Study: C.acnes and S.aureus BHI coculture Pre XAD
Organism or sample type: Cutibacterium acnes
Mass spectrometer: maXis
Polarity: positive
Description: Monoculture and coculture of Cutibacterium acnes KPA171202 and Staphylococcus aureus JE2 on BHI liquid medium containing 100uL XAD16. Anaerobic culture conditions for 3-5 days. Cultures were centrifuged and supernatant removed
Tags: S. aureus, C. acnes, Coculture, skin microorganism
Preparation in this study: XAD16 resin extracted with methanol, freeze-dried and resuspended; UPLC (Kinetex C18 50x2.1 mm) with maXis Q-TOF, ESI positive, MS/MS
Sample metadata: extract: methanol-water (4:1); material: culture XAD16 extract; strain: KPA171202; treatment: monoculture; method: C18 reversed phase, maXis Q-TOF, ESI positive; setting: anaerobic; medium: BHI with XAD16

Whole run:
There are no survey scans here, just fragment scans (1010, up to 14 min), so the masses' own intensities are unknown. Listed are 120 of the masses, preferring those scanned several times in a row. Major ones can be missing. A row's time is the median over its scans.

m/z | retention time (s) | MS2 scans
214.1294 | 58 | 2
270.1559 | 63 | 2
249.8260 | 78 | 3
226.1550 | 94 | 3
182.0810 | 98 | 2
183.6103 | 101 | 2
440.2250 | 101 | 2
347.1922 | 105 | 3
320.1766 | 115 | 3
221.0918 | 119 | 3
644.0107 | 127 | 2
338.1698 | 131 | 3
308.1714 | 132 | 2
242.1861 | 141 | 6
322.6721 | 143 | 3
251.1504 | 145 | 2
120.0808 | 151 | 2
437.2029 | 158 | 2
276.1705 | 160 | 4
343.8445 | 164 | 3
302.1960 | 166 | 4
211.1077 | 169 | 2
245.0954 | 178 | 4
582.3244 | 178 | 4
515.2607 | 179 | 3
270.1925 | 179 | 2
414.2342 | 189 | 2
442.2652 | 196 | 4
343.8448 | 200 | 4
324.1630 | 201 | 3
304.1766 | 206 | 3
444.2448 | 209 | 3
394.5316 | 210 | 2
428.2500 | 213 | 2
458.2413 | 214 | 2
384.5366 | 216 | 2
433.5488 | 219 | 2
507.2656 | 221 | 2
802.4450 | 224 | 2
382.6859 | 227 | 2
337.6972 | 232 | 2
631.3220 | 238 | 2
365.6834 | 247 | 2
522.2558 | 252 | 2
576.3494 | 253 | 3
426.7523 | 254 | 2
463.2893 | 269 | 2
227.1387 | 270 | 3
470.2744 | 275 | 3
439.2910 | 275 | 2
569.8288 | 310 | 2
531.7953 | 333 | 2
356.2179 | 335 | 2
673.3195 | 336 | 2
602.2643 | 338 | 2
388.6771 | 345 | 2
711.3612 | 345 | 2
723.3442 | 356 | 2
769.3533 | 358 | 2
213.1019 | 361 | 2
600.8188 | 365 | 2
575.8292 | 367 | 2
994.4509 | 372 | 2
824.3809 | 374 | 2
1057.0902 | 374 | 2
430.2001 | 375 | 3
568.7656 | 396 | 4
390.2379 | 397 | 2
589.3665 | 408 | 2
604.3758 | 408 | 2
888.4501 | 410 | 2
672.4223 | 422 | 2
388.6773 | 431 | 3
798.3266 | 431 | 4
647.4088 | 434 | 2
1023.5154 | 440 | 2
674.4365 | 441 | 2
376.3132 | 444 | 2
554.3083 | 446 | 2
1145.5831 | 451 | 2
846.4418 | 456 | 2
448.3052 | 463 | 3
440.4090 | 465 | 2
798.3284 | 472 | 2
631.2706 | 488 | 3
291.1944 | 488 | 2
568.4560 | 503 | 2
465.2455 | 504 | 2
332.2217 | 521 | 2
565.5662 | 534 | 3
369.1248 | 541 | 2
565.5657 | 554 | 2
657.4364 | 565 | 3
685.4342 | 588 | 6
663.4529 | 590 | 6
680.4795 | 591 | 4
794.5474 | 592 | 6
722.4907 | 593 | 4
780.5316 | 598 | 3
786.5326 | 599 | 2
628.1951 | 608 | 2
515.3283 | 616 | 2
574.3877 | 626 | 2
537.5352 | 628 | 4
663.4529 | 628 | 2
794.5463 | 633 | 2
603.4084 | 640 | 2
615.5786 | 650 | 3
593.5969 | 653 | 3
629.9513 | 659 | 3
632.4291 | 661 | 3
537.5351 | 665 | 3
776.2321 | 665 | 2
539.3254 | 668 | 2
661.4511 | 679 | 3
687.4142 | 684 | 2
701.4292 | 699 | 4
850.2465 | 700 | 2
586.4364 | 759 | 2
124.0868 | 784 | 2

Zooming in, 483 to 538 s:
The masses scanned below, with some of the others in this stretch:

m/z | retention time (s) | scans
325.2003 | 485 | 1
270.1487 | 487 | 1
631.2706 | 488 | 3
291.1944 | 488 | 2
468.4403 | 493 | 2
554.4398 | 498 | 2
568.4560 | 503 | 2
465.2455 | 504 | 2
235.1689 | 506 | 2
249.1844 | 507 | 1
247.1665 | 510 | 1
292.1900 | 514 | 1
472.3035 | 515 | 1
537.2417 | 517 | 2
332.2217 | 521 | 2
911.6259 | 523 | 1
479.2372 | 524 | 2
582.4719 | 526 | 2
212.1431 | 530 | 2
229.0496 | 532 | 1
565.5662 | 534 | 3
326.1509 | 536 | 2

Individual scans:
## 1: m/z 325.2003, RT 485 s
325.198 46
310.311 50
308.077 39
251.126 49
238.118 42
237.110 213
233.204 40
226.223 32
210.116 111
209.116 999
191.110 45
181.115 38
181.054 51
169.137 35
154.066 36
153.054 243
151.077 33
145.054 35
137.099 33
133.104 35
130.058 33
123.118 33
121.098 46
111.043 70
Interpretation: Fragments with one fitting formula: 153.054 C8H9O3+, 111.043 C6H7O2+.

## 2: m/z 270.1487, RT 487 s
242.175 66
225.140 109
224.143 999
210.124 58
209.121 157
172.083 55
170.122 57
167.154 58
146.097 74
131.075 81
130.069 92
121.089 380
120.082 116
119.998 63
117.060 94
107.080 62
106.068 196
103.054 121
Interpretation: C17H20NO2+; most likely C17H19NO2 as [M+H]+. No structure assigned. This scan alone may not settle the call. Confidence 0.77.
Annotated peaks: 103.054 = C8H7+ loss of C9H13NO2 | 121.089 = C8H11N+• | 146.097 = C10H12N+ loss of C7H8O2 | 224.143 = C16H18N+ loss of CH2O2

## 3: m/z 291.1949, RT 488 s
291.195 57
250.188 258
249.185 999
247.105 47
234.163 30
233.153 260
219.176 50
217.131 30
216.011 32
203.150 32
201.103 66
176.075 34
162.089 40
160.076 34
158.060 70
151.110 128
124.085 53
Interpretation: The ion is C18H27O3+. This scan alone may not settle the call. Confidence 0.97.
Annotated peaks: 233.153 = C15H21O2+ loss of C3H6O | 249.185 = C16H25O2+ loss of C2H2O | 291.195 = precursor

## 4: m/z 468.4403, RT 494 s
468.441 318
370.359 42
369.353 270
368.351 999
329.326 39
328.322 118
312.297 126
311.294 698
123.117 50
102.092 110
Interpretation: Tentatively CCCCCCCCCCCCCCCCCC(=O)OCCN1C(C)(C)CC(O)CC1(C)C or a related isomer (C29H57NO3, [M+H]+). Confidence 0.63. Likely class: Fatty Acyls.
Annotated peaks: 123.117 = C9H15+ | 311.294 = C20H39O2+ loss of C9H19NO | 368.351 = C23H46NO2+ loss of C6H12O | 468.441 = precursor

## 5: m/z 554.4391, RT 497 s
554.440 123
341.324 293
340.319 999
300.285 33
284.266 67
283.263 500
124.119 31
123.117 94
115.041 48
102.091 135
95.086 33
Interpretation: The ion is C32H60NO6+. This scan alone may not settle the call.

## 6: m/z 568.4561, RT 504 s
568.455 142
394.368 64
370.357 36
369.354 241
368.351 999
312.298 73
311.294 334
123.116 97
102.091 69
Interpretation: C33H62NO6+; most likely C33H61NO6 as [M+H]+. No structure assigned. Confidence 0.85.
Annotated peaks: 102.091 = C5H12NO+ | 123.116 = C9H15+ | 311.294 = C20H39O2+ | 368.351 = C23H46NO2+ | 394.368 = C25H48NO2+ loss of C8H14O4 | 568.455 = precursor
Ranked candidates for C33H61NO6 [M+H]+: CCCCCCCCCCCCCCCCCC(=O)OCCN1C(C)(C)CC(OC(=O)CCC(=O)O)CC1(C)C (in silico) (21%) | not listed (79%)

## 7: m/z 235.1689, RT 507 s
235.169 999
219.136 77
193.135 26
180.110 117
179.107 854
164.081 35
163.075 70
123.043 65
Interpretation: Likely 3,5-Ditert-butyl-4-hydroxybenzaldehyde, CC(C)(C)c1cc(C=O)cc(C(C)(C)C)c1O (C15H22O2, [M+H]+). This scan alone may not settle the call. Confidence 0.74.
Annotated peaks: 123.043 = C7H7O2+ loss of C8H16 | 163.075 = C10H11O2+ loss of C5H12 | 179.107 = C11H15O2+ loss of C4H8 | 235.169 = precursor
Ranked candidates for C15H22O2 [M+H]+: 3,5-Ditert-butyl-4-hydroxybenzaldehyde, CC(C)(C)c1cc(C=O)cc(C(C)(C)C)c1O (74%) | 3,5-Di-tert-butylsalicylaldehyde, CC(C)(C)c1cc(C=O)c(O)c(C(C)(C)C)c1 (11%) | not listed (15%)

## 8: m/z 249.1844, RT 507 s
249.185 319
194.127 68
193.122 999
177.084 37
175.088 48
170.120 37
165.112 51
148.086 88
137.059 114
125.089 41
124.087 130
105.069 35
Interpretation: Tentatively 3',5'-Bis(tert-butyl)-4'-hydroxyacetophenone, CC(=O)c1cc(C(C)(C)C)c(O)c(C(C)(C)C)c1 (C16H24O2, [M+H]+). Confidence 0.68.
Annotated peaks: 137.059 = C8H9O2+ loss of C8H16 | 193.122 = C12H17O2+ loss of C4H8 | 249.185 = precursor
Ranked candidates for C16H24O2 [M+H]+: 3',5'-Bis(tert-butyl)-4'-hydroxyacetophenone, CC(=O)c1cc(C(C)(C)C)c(O)c(C(C)(C)C)c1 (68%) | methyl 3,5-ditert-butylbenzoate, COC(=O)c1cc(C(C)(C)C)cc(C(C)(C)C)c1 (6%) | 3,5-ditert-butyl-2-methoxybenzaldehyde, COc1c(C=O)cc(C(C)(C)C)cc1C(C)(C)C (4%) | not listed (22%)

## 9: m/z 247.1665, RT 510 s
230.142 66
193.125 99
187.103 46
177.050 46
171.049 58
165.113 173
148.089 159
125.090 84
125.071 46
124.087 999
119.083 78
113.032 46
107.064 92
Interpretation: Tentative composition C12H19N6+. This scan alone may not settle the call. Confidence 0.90.
Annotated peaks: 124.087 = C6H10N3+ loss of C6H9N3 | 165.113 = C8H13N4+ loss of C4H6N2

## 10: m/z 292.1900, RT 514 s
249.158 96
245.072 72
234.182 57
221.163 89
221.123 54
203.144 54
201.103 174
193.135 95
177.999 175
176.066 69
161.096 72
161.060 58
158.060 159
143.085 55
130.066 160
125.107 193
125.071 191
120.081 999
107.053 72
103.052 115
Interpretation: C17H26NO3+; most likely C17H25NO3 as [M+H]+. No structure assigned. Confidence 0.89.
Annotated peaks: 120.081 = C8H10N+ loss of C9H16O3 | 130.066 = C9H8N+ loss of C8H18O3 | 143.085 = C11H11+ loss of C6H15NO3 | 158.060 = C10H8NO+ | 161.060 = C10H9O2+ loss of C7H17NO | 161.096 = C11H13O+ loss of C6H13NO2
Ranked candidates for C17H25NO3 [M+H]+: Phe-C8:0, CCCCCCCC(=O)NC(Cc1ccccc1)C(=O)O (25%) | tert-butyl (2S)-2-(butanoylamino)-3-phenylpropanoate, CCCC(=O)NC(Cc1ccccc1)C(=O)OC(C)(C)C (5%) | not listed (70%)

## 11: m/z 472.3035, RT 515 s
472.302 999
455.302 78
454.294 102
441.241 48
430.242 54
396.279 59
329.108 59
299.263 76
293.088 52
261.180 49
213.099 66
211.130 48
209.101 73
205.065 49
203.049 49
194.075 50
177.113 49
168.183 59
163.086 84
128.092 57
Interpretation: Tentative composition C26H43NNaO5+. This scan alone may not settle the call.

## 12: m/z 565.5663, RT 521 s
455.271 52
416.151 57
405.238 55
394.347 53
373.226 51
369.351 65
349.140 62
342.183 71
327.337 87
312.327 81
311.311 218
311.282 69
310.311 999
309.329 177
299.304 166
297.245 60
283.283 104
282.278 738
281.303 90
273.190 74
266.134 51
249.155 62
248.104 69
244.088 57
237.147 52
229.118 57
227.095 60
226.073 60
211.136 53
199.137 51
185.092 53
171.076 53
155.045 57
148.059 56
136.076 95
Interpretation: Tentatively N-[2-(hexadecanoylamino)ethyl]octadecanamide, CCCCCCCCCCCCCCCCCC(=O)NCCNC(=O)CCCCCCCCCCCCCCC or a related isomer (C36H72N2O2, [M+H]+). Confidence 0.55.
Annotated peaks: 136.076 = C8H10NO+ | 282.278 = C18H36NO+ | 310.311 = C20H40NO+ | 327.337 = C20H43N2O+

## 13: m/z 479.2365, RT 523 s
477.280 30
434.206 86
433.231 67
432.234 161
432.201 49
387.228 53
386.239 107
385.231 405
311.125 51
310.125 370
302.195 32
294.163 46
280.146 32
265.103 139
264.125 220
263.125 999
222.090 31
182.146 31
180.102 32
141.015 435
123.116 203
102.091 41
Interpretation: C22H36N2NaO8+; most likely C22H36N2O8 as [M+Na]+. No structure assigned. Confidence 0.88.
Annotated peaks: 102.091 = C5H12NO+ | 123.116 = C9H15+ | 141.015 = C4H6NaO4+ | 263.125 = C13H20NaO4+ | 265.103 = C9H17N2O7+ | 310.125 = C13H21NNaO6+ loss of C9H15NO2 | 387.228 = C22H31N2O4+ | 433.231 = C21H34N2NaO6+ loss of CH2O2

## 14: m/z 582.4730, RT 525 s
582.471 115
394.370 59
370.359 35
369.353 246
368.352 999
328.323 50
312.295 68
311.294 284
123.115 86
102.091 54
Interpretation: The ion is C34H64NO6+. This scan alone may not settle the call. Confidence 0.91.
Annotated peaks: 102.091 = C5H12NO+ | 311.294 = C20H39O2+ | 368.352 = C23H46NO2+ | 582.471 = precursor

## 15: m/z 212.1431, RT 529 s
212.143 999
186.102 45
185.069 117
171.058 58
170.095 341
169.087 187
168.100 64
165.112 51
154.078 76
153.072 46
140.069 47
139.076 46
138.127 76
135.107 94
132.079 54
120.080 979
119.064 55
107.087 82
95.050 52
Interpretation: Tentatively N-phenyl-4-propan-2-ylaniline, CC(C)c1ccc(Nc2ccccc2)cc1 (C15H17N, [M+H]+). This scan alone may not settle the call. Confidence 0.51.
Annotated peaks: 120.080 = C8H10N+ loss of C7H8 | 212.143 = precursor
Ranked candidates for C15H17N [M+H]+: N-phenyl-4-propan-2-ylaniline, CC(C)c1ccc(Nc2ccccc2)cc1 (51%) | not listed (49%)

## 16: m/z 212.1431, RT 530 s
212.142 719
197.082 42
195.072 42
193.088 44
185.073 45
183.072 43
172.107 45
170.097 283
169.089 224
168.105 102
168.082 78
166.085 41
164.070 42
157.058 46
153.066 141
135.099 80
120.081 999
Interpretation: C15H18N+; most likely C15H17N as [M+H]+. No structure assigned. This scan alone may not settle the call. Confidence 0.93.
Annotated peaks: 120.081 = C8H10N+ loss of C7H8 | 170.097 = C12H12N+ loss of C3H6 | 212.142 = precursor
Ranked candidates for C15H17N [M+H]+: N-phenyl-4-propan-2-ylaniline, CC(C)c1ccc(Nc2ccccc2)cc1 (48%) | not listed (52%)

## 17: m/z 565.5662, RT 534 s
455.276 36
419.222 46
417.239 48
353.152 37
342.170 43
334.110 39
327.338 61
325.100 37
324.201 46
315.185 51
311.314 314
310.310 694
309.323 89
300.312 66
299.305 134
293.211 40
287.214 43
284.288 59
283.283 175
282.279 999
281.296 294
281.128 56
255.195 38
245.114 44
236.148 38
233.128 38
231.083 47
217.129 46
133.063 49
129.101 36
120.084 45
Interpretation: [M+H]+ of C36H72N2O2; probably N-[2-(hexadecanoylamino)ethyl]octadecanamide, CCCCCCCCCCCCCCCCCC(=O)NCCNC(=O)CCCCCCCCCCCCCCC or a near isomer. This scan alone may not settle the call. Confidence 0.74.
Annotated peaks: 282.279 = C18H36NO+ | 299.305 = C18H39N2O+ | 310.310 = C20H40NO+

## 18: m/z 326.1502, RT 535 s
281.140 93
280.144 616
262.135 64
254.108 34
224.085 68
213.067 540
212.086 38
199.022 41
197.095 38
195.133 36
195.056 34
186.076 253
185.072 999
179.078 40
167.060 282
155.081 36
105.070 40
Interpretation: Tentative composition C18H20N3O3+. This scan alone may not settle the call.

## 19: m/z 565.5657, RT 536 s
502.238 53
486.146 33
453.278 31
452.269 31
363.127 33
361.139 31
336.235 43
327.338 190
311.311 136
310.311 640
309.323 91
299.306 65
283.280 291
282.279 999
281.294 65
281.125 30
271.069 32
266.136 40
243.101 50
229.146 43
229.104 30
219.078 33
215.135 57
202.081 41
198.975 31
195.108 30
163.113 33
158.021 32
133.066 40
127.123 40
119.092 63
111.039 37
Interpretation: [M+H]+ of C36H72N2O2; probably N-[2-(hexadecanoylamino)ethyl]octadecanamide, CCCCCCCCCCCCCCCCCC(=O)NCCNC(=O)CCCCCCCCCCCCCCC or a near isomer. This scan alone may not settle the call. Confidence 0.74.
Annotated peaks: 282.279 = C18H36NO+ | 310.311 = C20H40NO+

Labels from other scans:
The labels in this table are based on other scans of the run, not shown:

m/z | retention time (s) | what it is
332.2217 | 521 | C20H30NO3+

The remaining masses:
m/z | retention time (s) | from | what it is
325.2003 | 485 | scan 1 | no label
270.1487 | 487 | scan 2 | probably C17H19NO2 [M+H]+
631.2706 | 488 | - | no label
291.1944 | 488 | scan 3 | probably C18H27O3+
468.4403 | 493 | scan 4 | tentatively CCCCCCCCCCCCCCCCCC(=O)OCCN1C(C)(C)CC(O)CC1(C)C or an isomer, C29H57NO3 [M+H]+, usually a lab contaminant
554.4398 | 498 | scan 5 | probably C32H60NO6+
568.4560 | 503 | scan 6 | probably C33H61NO6 [M+H]+
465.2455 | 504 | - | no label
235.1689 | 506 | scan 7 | likely 3,5-Ditert-butyl-4-hydroxybenzaldehyde, C15H22O2 [M+H]+, usually a lab contaminant
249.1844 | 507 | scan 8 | tentatively 3',5'-Bis(tert-butyl)-4'-hydroxyacetophenone, C16H24O2 [M+H]+, usually a lab contaminant
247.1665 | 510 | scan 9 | tentatively C12H19N6+
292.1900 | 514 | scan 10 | probably C17H25NO3 [M+H]+
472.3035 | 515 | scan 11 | tentatively C26H43NNaO5+
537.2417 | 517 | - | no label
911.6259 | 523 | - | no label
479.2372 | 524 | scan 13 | probably C22H36N2O8 [M+Na]+
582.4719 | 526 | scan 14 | probably C34H64NO6+
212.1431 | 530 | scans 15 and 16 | tentatively N-phenyl-4-propan-2-ylaniline, C15H17N [M+H]+, usually a lab contaminant
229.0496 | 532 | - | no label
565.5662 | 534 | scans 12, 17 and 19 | likely N-[2-(hexadecanoylamino)ethyl]octadecanamide or an isomer, C36H72N2O2 [M+H]+, usually a lab contaminant
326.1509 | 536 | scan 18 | tentatively C18H20N3O3+